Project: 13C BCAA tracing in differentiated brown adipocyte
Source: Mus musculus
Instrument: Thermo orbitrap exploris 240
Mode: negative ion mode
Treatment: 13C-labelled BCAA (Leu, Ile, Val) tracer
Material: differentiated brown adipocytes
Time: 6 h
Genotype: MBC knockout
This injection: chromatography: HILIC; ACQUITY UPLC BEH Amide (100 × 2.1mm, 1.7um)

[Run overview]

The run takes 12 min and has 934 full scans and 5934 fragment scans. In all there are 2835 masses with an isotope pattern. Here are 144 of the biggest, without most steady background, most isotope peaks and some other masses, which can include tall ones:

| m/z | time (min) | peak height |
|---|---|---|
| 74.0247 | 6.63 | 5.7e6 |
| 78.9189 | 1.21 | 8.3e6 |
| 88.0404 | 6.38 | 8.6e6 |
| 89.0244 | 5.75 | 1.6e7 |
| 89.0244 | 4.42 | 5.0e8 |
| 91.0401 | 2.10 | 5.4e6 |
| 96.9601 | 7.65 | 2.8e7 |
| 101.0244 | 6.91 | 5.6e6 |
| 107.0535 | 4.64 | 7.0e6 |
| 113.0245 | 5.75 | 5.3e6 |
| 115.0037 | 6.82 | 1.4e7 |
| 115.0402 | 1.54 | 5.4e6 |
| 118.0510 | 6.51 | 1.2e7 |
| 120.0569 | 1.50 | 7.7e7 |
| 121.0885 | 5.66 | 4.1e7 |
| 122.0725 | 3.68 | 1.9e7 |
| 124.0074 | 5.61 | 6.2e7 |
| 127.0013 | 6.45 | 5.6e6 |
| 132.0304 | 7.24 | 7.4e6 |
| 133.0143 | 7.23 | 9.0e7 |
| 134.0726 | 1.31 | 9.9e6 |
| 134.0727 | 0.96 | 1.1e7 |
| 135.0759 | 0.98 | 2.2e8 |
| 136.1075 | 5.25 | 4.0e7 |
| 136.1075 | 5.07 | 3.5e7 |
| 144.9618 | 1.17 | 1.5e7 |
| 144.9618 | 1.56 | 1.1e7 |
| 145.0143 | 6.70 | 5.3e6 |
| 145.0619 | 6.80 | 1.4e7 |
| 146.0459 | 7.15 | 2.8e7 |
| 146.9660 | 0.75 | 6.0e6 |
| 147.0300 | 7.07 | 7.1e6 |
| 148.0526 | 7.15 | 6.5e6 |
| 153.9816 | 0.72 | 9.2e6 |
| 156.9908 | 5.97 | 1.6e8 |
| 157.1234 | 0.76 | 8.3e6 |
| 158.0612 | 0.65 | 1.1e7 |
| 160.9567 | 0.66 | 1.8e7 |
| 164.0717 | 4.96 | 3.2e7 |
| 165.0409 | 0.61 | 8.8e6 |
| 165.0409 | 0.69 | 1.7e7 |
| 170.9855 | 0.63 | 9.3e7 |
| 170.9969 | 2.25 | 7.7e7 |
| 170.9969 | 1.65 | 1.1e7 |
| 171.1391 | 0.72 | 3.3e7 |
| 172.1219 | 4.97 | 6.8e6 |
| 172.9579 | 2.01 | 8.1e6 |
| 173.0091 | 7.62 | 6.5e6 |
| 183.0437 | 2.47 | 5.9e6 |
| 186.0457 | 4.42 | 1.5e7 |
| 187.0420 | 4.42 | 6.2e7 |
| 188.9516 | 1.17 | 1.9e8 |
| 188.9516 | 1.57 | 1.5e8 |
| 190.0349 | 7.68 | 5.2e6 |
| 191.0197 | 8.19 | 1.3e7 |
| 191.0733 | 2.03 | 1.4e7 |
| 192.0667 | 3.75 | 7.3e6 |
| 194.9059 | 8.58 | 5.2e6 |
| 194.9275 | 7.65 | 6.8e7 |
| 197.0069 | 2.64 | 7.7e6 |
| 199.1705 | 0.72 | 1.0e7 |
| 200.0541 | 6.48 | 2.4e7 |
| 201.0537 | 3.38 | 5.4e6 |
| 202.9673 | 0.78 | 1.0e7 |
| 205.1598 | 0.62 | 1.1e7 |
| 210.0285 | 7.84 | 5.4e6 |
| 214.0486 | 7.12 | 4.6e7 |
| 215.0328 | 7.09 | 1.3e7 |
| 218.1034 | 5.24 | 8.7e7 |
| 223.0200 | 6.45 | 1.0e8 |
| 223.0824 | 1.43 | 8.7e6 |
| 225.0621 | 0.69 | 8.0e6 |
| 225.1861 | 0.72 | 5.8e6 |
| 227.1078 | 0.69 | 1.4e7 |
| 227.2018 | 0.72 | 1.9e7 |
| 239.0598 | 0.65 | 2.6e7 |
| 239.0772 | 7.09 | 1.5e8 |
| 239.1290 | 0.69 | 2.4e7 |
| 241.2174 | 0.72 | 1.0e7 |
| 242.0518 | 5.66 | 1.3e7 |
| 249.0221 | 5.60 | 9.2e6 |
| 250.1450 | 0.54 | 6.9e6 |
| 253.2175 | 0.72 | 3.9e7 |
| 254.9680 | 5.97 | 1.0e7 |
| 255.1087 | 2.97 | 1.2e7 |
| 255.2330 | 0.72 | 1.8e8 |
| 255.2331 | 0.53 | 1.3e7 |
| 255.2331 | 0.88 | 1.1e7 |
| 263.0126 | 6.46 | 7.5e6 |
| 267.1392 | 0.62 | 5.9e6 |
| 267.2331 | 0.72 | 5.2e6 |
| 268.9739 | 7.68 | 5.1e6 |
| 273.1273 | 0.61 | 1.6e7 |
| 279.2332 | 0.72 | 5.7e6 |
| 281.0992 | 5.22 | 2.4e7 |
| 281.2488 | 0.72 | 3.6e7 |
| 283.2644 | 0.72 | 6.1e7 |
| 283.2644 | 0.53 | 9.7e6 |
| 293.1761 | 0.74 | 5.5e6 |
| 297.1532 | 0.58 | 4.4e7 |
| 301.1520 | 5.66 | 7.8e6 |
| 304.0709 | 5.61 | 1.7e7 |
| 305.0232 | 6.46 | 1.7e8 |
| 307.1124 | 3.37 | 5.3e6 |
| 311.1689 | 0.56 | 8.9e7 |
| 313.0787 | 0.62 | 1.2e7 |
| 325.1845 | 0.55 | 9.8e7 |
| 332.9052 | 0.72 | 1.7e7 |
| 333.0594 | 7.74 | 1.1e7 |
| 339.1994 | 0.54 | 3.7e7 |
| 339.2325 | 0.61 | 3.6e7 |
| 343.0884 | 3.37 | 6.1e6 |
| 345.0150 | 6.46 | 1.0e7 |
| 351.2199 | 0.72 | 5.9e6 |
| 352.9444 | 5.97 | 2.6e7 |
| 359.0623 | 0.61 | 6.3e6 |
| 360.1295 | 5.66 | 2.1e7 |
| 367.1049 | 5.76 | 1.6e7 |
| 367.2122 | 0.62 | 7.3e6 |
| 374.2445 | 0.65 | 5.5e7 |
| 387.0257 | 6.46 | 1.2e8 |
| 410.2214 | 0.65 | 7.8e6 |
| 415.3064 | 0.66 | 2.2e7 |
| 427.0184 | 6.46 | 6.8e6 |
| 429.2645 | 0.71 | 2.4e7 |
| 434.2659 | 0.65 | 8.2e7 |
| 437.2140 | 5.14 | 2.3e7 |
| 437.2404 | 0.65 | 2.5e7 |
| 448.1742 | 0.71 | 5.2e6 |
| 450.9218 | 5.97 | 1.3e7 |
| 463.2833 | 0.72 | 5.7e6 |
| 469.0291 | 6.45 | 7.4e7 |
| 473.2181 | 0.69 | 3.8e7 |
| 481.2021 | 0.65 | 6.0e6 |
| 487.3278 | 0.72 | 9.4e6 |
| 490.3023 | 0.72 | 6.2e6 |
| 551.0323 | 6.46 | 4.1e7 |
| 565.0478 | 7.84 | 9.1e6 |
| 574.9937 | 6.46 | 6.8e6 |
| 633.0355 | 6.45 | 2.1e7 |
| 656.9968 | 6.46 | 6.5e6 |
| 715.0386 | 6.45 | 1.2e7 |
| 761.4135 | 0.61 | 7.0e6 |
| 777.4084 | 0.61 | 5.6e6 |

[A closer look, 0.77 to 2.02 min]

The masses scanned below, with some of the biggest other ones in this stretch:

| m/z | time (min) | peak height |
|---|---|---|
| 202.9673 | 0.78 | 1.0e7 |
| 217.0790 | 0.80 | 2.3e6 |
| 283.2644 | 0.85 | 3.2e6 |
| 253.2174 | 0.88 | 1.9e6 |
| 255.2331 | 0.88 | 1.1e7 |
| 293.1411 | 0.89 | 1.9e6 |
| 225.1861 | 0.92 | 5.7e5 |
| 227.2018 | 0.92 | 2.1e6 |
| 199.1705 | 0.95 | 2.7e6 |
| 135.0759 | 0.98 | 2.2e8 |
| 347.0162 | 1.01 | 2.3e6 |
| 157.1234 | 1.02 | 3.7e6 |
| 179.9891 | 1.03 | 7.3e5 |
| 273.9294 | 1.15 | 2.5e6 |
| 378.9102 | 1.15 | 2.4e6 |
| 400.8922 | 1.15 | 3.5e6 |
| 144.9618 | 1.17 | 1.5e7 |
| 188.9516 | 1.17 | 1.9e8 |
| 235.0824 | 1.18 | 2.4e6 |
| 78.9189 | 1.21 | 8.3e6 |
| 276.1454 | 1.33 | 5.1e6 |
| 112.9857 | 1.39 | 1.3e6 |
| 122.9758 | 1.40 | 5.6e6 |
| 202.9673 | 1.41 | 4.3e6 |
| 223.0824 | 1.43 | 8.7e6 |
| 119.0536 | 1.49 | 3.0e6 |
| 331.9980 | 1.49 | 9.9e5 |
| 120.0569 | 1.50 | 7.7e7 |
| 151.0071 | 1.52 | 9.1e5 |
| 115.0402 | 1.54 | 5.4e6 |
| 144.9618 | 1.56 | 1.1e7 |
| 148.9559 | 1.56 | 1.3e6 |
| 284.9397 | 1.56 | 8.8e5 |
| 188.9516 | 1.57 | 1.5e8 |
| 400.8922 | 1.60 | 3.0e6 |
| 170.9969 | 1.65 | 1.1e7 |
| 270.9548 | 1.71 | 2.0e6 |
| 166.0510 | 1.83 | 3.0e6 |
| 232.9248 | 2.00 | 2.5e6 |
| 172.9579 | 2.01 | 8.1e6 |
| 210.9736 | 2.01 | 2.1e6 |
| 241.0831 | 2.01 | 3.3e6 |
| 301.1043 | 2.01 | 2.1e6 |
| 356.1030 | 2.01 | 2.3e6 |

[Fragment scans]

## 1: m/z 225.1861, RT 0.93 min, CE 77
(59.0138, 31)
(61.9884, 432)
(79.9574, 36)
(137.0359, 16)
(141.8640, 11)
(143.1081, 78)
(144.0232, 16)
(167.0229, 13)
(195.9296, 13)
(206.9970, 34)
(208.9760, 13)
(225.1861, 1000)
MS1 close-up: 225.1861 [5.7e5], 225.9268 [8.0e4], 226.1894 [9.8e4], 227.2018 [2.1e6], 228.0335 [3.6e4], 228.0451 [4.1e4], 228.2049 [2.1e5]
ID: Tentative composition C14H25O2-.

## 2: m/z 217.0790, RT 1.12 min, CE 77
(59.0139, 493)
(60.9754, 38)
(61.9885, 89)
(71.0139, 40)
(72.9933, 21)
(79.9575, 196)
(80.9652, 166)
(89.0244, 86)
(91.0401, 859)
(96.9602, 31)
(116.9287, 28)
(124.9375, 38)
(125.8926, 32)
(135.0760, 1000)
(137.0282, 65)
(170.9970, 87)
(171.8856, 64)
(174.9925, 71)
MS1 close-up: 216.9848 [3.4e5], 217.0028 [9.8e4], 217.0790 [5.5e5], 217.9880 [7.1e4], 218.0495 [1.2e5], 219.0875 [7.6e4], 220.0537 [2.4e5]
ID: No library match. No confident formula. Small ions: 91.0401 C3H7O3-, 89.0244 C3H5O3-, 59.0139 C2H3O2-.

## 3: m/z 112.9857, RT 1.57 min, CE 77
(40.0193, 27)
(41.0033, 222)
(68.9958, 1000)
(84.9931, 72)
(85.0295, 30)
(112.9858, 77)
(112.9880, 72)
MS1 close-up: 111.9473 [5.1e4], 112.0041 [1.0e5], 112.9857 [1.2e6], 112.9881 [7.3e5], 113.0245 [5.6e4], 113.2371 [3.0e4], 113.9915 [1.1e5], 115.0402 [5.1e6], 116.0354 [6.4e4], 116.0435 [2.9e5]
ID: Likely Trifluoroacetic acid, O=C(O)C(F)(F)F (C2HF3O2, [M-H]-). Confidence 0.81. Likely class: Carboxylic acids and derivatives.
Chance of each structure for C2HF3O2 [M-H]-:
Trifluoroacetic acid, O=C(O)C(F)(F)F (81%)
other (19%)
Fragment ions:
m/z 68.9958 CF3- loss of CO2
m/z 112.9858 precursor

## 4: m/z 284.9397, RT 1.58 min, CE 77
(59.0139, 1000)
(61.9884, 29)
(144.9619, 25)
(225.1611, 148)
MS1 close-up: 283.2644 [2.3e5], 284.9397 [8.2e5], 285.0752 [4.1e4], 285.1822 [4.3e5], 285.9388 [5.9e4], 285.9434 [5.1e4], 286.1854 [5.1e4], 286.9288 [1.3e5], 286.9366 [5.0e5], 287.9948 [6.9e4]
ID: Reads as inorganic or metal-containing ion. A better scan would help confirm this. Confidence 0.78.

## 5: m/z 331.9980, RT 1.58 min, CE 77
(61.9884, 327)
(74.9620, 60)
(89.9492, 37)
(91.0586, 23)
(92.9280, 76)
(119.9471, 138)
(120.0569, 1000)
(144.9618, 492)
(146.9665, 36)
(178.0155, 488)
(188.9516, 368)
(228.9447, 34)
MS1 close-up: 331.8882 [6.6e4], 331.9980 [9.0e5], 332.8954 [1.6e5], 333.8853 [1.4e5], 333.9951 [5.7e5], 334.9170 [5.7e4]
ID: Reads as metal adduct ion. Confidence 0.51.

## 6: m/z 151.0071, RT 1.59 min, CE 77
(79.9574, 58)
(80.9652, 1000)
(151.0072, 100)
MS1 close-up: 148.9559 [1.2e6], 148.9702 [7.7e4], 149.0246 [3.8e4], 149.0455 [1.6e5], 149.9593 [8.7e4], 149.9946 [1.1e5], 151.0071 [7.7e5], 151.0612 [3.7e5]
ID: Likely 3-oxobutane-1-sulfonic acid, CC(=O)CCS(=O)(=O)O (C4H8O4S, [M-H]-). Confidence 0.76. Likely class: Organic sulfonic acids and derivatives.
Chance of each structure for C4H8O4S [M-H]-:
3-oxobutane-1-sulfonic acid, CC(=O)CCS(=O)(=O)O (76%)
other (24%)
Fragment ions:
m/z 80.9652 HO3S- loss of C4H6O
m/z 151.0072 precursor

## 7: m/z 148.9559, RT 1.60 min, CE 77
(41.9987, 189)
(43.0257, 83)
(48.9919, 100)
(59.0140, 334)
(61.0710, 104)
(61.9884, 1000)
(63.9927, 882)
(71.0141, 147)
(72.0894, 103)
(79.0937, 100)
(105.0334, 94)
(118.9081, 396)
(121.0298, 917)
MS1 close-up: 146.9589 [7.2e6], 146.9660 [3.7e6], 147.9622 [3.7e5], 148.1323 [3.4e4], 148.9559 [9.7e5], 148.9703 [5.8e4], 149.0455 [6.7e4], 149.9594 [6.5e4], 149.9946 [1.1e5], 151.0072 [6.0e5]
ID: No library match. No confident formula.

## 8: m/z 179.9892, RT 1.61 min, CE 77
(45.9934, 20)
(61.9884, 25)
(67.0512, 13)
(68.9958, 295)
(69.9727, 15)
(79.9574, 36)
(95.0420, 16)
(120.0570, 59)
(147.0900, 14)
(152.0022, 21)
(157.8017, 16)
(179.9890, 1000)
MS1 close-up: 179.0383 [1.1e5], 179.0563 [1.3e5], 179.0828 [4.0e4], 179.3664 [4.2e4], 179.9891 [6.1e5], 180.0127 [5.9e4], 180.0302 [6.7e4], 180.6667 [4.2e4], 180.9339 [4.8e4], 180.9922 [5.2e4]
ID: [M-H]- of C3HF6NO; best candidate, uncertain: N-(1,1,1,3,3,3-hexafluoropropan-2-ylidene)hydroxylamine, ON=C(C(F)(F)F)C(F)(F)F. A better scan would help confirm this. Confidence 0.68.
Chance of each structure for C3HF6NO [M-H]-:
N-(1,1,1,3,3,3-hexafluoropropan-2-ylidene)hydroxylamine, ON=C(C(F)(F)F)C(F)(F)F (68%)
other (32%)
Fragment ions:
m/z 68.9958 CF3- loss of C2F3NO
m/z 179.9890 precursor

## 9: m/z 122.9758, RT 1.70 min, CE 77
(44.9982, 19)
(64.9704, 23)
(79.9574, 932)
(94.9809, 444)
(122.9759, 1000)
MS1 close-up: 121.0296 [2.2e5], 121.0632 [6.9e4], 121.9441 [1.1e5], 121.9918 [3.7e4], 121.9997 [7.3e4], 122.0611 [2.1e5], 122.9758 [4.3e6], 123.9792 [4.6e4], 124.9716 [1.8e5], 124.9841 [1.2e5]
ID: Likely formula C2H4O4S ([M-H]-, ion C2H3O4S-). Confidence 1.00. Likely class: Organic sulfonic acids and derivatives.
Chance of each structure for C2H4O4S [M-H]-:
Sulfoacetaldehyde, O=CCS(=O)(=O)O (48%)
oxirane-2-sulfonic acid, O=S(=O)(O)C1CO1 (4%)
other (48%)
Fragment ions:
m/z 94.9809 CH3O3S- loss of CO
m/z 122.9759 precursor

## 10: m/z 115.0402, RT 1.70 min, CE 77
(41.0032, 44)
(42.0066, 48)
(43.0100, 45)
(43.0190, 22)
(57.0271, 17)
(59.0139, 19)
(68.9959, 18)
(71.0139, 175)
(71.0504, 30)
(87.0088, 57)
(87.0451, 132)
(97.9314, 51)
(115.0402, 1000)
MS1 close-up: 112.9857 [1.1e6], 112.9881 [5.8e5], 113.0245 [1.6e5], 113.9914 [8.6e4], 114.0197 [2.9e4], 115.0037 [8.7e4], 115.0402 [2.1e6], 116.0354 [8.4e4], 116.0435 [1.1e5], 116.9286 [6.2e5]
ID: Composition C5H7O3-; not identified further. Confidence 1.00.
Fragment ions:
m/z 41.0032 C2HO- loss of C3H6O2
m/z 43.0190 C2H3O- loss of C3H4O2
m/z 59.0139 C2H3O2- loss of C3H4O
m/z 71.0139 C3H3O2- loss of C2H4O
m/z 71.0504 C4H7O- loss of CO2
m/z 87.0088 C3H3O3- loss of C2H4
m/z 87.0451 C4H7O2- loss of CO
m/z 115.0402 precursor

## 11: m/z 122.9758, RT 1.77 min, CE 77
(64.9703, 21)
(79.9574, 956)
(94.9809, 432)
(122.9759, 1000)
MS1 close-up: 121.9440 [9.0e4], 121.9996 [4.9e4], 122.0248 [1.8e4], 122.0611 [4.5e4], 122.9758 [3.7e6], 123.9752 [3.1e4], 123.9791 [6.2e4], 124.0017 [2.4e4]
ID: Likely formula C2H4O4S ([M-H]-, ion C2H3O4S-). Confidence 1.00.
Chance of each structure for C2H4O4S [M-H]-:
Sulfoacetaldehyde, O=CCS(=O)(=O)O (48%)
oxirane-2-sulfonic acid, O=S(=O)(O)C1CO1 (4%)
other (48%)
Fragment ions:
m/z 94.9809 CH3O3S- loss of CO
m/z 122.9759 precursor

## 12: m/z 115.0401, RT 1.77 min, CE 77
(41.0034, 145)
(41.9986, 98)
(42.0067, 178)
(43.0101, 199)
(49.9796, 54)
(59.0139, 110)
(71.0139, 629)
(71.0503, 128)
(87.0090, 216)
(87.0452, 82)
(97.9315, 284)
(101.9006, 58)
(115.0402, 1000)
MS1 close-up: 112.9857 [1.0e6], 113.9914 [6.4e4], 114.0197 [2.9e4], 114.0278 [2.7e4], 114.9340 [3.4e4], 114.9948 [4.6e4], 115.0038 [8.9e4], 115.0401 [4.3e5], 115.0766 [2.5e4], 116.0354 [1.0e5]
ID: Composition C5H7O3-; not identified further. Confidence 1.00.
Fragment ions:
m/z 41.0034 C2HO- loss of C3H6O2
m/z 59.0139 C2H3O2- loss of C3H4O
m/z 71.0139 C3H3O2- loss of C2H4O
m/z 71.0503 C4H7O- loss of CO2
m/z 87.0090 C3H3O3- loss of C2H4
m/z 87.0452 C4H7O2- loss of CO
m/z 115.0402 precursor

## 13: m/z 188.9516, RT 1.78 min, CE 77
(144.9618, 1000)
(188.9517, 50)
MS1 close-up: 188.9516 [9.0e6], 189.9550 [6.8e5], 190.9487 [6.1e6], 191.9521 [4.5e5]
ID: Likely formula C7H4Cl2O2 ([M-H]-, ion C7H3Cl2O2-). Confidence 0.99.
Chance of each structure for C7H4Cl2O2 [M-H]-:
2,4-Dichlorobenzoic acid, O=C(O)c1ccc(Cl)cc1Cl (41%)
3,4-dichlorobenzoic acid, O=C(O)c1ccc(Cl)c(Cl)c1 (13%)
2,5-dichlorobenzoic acid, O=C(O)c1cc(Cl)ccc1Cl (12%)
other (34%)
Fragment ions:
m/z 144.9618 C6H3Cl2- loss of CO2
m/z 188.9517 precursor

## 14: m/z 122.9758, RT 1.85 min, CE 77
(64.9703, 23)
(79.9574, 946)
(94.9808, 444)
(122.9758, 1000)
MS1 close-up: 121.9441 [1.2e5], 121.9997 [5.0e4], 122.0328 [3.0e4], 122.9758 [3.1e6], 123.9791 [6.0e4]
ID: Likely formula C2H4O4S ([M-H]-, ion C2H3O4S-). Confidence 1.00.
Chance of each structure for C2H4O4S [M-H]-:
Sulfoacetaldehyde, O=CCS(=O)(=O)O (48%)
oxirane-2-sulfonic acid, O=S(=O)(O)C1CO1 (4%)
other (48%)
Fragment ions:
m/z 94.9808 CH3O3S- loss of CO
m/z 122.9758 precursor

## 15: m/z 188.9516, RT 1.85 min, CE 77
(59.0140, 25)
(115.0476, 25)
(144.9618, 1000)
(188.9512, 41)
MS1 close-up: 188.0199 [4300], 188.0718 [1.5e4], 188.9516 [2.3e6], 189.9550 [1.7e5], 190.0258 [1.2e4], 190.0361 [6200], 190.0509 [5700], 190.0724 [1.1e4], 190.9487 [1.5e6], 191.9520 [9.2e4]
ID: Likely formula C7H4Cl2O2 ([M-H]-, ion C7H3Cl2O2-). Confidence 0.97.
Chance of each structure for C7H4Cl2O2 [M-H]-:
2,4-Dichlorobenzoic acid, O=C(O)c1ccc(Cl)cc1Cl (44%)
2,6-dichlorobenzoic acid, O=C(O)c1c(Cl)cccc1Cl (11%)
3,4-dichlorobenzoic acid, O=C(O)c1ccc(Cl)c(Cl)c1 (6%)
2,5-dichlorobenzoic acid, O=C(O)c1cc(Cl)ccc1Cl (6%)
2,3-dichlorobenzoic acid, O=C(O)c1cccc(Cl)c1Cl (4%)
other (29%)
Fragment ions:
m/z 144.9618 C6H3Cl2- loss of CO2
m/z 188.9512 precursor

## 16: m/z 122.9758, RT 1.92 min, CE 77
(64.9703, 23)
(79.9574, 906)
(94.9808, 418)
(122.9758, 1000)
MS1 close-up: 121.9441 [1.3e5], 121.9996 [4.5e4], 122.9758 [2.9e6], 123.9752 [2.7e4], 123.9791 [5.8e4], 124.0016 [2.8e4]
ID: Likely formula C2H4O4S ([M-H]-, ion C2H3O4S-). Confidence 1.00.
Chance of each structure for C2H4O4S [M-H]-:
Sulfoacetaldehyde, O=CCS(=O)(=O)O (48%)
oxirane-2-sulfonic acid, O=S(=O)(O)C1CO1 (4%)
other (48%)
Fragment ions:
m/z 94.9808 CH3O3S- loss of CO
m/z 122.9758 precursor

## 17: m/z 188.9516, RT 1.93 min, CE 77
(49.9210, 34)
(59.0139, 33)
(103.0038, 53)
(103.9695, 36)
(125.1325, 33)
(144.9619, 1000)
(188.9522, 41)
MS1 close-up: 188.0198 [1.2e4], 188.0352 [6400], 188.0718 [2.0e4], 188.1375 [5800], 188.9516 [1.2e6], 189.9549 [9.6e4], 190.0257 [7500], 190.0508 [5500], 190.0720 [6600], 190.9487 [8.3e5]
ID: Likely formula C7H4Cl2O2 ([M-H]-, ion C7H3Cl2O2-). Confidence 0.98.
Chance of each structure for C7H4Cl2O2 [M-H]-:
2,4-Dichlorobenzoic acid, O=C(O)c1ccc(Cl)cc1Cl (21%)
3,4-dichlorobenzoic acid, O=C(O)c1ccc(Cl)c(Cl)c1 (9%)
2,5-dichlorobenzoic acid, O=C(O)c1cc(Cl)ccc1Cl (7%)
2,6-dichlorobenzoic acid, O=C(O)c1c(Cl)cccc1Cl (5%)
2,3-dichlorobenzoic acid, O=C(O)c1cccc(Cl)c1Cl (4%)
other (54%)
Fragment ions:
m/z 144.9619 C6H3Cl2- loss of CO2
m/z 188.9522 precursor

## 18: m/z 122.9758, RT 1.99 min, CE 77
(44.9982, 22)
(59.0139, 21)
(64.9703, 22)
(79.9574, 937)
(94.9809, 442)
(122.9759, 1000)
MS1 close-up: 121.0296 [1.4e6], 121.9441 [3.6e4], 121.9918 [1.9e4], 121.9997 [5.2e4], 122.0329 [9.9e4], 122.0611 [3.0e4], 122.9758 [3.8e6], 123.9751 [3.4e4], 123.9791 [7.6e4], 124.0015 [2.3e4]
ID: Likely formula C2H4O4S ([M-H]-, ion C2H3O4S-). Confidence 1.00. Likely class: Organic sulfonic acids and derivatives.
Chance of each structure for C2H4O4S [M-H]-:
Sulfoacetaldehyde, O=CCS(=O)(=O)O (48%)
oxirane-2-sulfonic acid, O=S(=O)(O)C1CO1 (4%)
other (48%)
Fragment ions:
m/z 94.9809 CH3O3S- loss of CO
m/z 122.9759 precursor

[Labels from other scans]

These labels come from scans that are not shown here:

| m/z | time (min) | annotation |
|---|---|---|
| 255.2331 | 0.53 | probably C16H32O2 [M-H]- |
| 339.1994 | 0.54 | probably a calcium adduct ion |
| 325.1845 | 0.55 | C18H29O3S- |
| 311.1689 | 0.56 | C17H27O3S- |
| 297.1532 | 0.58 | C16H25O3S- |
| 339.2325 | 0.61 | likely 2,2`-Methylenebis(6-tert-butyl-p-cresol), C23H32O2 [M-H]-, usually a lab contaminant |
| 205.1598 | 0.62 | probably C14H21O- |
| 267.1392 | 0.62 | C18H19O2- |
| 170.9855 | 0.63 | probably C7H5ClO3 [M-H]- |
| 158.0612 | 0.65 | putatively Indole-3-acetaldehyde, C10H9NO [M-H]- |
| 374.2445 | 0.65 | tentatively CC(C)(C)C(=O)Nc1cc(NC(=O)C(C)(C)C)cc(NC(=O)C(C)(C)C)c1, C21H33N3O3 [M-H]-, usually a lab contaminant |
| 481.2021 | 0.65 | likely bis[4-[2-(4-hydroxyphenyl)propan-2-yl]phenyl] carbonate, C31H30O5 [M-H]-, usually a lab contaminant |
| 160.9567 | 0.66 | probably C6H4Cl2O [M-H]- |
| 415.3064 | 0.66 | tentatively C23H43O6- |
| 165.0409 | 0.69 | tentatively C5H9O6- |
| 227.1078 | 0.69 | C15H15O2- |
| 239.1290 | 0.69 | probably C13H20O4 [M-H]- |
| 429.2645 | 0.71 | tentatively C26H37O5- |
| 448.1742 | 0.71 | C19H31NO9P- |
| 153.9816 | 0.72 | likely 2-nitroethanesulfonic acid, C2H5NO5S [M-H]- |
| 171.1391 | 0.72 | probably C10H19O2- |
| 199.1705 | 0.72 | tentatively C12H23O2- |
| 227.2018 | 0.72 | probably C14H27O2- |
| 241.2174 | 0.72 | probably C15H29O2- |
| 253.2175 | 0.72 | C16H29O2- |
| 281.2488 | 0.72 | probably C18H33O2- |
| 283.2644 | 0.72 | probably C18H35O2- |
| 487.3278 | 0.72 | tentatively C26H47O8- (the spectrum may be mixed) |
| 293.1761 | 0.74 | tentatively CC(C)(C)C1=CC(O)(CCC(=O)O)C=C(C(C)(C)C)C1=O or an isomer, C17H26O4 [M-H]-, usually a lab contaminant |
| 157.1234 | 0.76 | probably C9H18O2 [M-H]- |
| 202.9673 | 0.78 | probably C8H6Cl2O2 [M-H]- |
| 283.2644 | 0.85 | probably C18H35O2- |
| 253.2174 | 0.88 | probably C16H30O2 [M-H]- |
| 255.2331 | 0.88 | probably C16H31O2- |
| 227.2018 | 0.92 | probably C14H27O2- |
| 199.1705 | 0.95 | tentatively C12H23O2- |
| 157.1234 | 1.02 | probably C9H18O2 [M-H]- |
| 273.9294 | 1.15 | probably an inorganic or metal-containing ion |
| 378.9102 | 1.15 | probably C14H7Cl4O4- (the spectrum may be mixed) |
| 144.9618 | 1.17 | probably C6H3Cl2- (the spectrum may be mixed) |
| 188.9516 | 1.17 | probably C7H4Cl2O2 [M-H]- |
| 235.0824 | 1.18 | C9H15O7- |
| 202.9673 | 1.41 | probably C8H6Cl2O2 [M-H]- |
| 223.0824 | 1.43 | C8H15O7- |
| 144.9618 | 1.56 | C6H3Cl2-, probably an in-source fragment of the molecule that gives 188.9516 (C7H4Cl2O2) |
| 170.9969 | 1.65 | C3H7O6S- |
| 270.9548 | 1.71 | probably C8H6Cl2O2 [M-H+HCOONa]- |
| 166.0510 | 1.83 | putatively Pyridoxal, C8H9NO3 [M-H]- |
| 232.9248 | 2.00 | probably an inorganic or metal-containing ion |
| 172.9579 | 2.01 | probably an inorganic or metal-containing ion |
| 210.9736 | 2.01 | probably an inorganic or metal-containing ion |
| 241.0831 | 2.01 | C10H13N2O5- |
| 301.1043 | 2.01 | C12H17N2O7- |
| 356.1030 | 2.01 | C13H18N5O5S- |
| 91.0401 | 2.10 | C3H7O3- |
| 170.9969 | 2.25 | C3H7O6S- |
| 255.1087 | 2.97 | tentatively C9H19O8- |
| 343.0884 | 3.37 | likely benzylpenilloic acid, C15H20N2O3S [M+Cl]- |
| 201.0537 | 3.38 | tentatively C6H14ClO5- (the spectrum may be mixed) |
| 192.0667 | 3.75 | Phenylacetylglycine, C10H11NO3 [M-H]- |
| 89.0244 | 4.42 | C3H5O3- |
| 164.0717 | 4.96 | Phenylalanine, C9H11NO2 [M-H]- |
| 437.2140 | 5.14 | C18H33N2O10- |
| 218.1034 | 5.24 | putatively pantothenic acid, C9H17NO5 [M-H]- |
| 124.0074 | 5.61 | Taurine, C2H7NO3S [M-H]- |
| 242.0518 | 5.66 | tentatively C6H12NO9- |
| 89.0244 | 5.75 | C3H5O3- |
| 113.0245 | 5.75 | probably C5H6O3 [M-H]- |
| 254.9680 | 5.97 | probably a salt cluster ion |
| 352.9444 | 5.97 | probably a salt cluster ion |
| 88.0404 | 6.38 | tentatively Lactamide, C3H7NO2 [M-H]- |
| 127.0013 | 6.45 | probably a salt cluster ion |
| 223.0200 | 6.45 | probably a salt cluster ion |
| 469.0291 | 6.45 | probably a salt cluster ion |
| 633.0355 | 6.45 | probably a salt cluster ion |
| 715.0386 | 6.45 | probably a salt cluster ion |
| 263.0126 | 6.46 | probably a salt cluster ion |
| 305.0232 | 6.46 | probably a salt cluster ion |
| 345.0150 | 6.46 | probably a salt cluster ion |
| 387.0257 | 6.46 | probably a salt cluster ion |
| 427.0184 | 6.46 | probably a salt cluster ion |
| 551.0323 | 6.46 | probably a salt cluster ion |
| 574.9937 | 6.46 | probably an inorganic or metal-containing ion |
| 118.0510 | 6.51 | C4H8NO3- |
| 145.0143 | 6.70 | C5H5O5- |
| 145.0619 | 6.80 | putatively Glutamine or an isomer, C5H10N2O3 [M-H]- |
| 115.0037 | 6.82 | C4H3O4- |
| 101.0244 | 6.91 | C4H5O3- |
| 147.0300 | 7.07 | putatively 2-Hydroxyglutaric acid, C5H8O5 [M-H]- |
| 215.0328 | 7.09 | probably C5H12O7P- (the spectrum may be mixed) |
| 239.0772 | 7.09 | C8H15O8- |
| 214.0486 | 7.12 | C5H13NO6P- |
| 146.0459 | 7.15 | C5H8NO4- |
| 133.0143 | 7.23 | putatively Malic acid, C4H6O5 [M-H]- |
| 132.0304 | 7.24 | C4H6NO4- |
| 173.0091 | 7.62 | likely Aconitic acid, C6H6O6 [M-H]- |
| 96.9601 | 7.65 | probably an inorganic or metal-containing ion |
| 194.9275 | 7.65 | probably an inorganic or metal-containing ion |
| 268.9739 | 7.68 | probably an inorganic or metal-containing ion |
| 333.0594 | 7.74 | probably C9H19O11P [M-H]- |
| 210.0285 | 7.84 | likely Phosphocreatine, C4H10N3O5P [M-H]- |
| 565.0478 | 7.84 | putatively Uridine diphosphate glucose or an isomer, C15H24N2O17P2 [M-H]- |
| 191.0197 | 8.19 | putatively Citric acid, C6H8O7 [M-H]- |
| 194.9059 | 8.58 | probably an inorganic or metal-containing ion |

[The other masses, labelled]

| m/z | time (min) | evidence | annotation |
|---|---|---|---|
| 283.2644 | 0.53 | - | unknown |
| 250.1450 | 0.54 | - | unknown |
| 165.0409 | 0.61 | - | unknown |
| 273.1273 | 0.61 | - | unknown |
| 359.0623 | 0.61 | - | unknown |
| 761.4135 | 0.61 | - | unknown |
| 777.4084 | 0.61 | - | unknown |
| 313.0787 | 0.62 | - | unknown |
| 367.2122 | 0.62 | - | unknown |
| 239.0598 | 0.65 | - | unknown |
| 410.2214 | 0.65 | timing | probably [M+Cl]- of the molecule that gives 374.2445 (C21H33N3O3), usually a lab contaminant |
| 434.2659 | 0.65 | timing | probably [M+CH3COO]- of the molecule that gives 374.2445 (C21H33N3O3), usually a lab contaminant |
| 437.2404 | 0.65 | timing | probably [M+NO3]- of the molecule that gives 374.2445 (C21H33N3O3), usually a lab contaminant |
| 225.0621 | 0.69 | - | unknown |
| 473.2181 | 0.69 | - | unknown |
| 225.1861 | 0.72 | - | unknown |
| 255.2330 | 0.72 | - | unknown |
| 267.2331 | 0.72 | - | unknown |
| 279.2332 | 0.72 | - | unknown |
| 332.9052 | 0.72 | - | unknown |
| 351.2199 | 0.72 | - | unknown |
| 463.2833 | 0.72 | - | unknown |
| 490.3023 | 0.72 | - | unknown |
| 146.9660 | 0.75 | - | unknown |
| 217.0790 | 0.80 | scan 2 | unknown |
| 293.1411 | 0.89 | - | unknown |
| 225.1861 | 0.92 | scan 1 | tentatively C14H25O2- |
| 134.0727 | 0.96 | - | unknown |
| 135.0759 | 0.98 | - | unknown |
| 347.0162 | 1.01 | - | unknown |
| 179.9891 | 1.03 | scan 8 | tentatively N-(1,1,1,3,3,3-hexafluoropropan-2-ylidene)hydroxylamine, C3HF6NO [M-H]- |
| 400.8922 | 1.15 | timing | probably [2M+Na-2H]- of the molecule that gives 188.9516 (C7H4Cl2O2) |
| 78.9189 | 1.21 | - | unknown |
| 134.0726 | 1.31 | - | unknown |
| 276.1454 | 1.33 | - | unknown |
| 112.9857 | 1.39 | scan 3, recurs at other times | likely Trifluoroacetic acid, C2HF3O2 [M-H]-, usually a lab contaminant (perhaps background, or a peak's tail) |
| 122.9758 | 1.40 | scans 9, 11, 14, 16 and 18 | probably C2H4O4S [M-H]- |
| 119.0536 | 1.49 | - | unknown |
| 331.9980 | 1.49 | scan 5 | probably a metal adduct ion |
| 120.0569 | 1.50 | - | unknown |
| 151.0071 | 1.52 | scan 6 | likely 3-oxobutane-1-sulfonic acid, C4H8O4S [M-H]- |
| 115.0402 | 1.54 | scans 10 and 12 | C5H7O3- |
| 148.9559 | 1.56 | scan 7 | unknown |
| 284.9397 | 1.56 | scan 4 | probably an inorganic or metal-containing ion |
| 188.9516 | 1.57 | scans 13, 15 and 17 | probably C7H4Cl2O2 [M-H]- |
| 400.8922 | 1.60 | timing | probably [2M+Na-2H]- of the molecule that gives 188.9516 (C7H4Cl2O2) |
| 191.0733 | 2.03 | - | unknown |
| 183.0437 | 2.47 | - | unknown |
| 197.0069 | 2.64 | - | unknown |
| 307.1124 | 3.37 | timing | probably [M-H]- of the molecule that gives 343.0884 (likely benzylpenilloic acid) |
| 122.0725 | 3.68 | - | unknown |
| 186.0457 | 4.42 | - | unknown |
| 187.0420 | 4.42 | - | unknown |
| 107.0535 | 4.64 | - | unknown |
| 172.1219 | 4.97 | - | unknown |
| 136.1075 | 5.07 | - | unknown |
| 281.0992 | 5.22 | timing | probably [M+NO3]- of the molecule that gives 218.1034 (putatively pantothenic acid) |
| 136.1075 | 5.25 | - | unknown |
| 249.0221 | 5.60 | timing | probably [2M-H]- of the molecule that gives 124.0074 (Taurine) |
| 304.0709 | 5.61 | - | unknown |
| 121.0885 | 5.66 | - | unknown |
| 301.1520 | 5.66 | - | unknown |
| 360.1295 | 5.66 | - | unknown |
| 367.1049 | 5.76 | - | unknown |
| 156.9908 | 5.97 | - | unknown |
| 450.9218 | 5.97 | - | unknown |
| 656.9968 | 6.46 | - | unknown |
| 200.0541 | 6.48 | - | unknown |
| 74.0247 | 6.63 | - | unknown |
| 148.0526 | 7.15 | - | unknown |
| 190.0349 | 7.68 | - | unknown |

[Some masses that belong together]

- At 0.65 min, 4 masses probably come from one molecule, tentatively CC(C)(C)C(=O)Nc1cc(NC(=O)C(C)(C)C)cc(NC(=O)C(C)(C)C)c1 (C21H33N3O3), usually a lab contaminant: 374.2445 [M-H]-, 434.2659 [M+CH3COO]-, 410.2214 [M+Cl]- and 437.2404 [M+NO3]-.
- At 1.17 min, 2 masses probably come from one molecule, C7H4Cl2O2: 188.9516 [M-H]- and 400.8922 [2M+Na-2H]-.
- At 1.57 min, 3 masses probably come from one molecule, C7H4Cl2O2: 188.9516 [M-H]-, 400.8922 [2M+Na-2H]- and 144.9618 fragment.
- At 3.37 min, 2 masses probably come from one molecule, likely benzylpenilloic acid (C15H20N2O3S): 343.0884 [M+Cl]- and 307.1124 [M-H]-.
- At 5.24 min, 2 masses probably come from one molecule, putatively pantothenic acid (C9H17NO5): 218.1034 [M-H]- and 281.0992 [M+NO3]-.
- At 5.61 min, 2 masses probably come from one molecule, Taurine (C2H7NO3S): 124.0074 [M-H]- and 249.0221 [2M-H]-.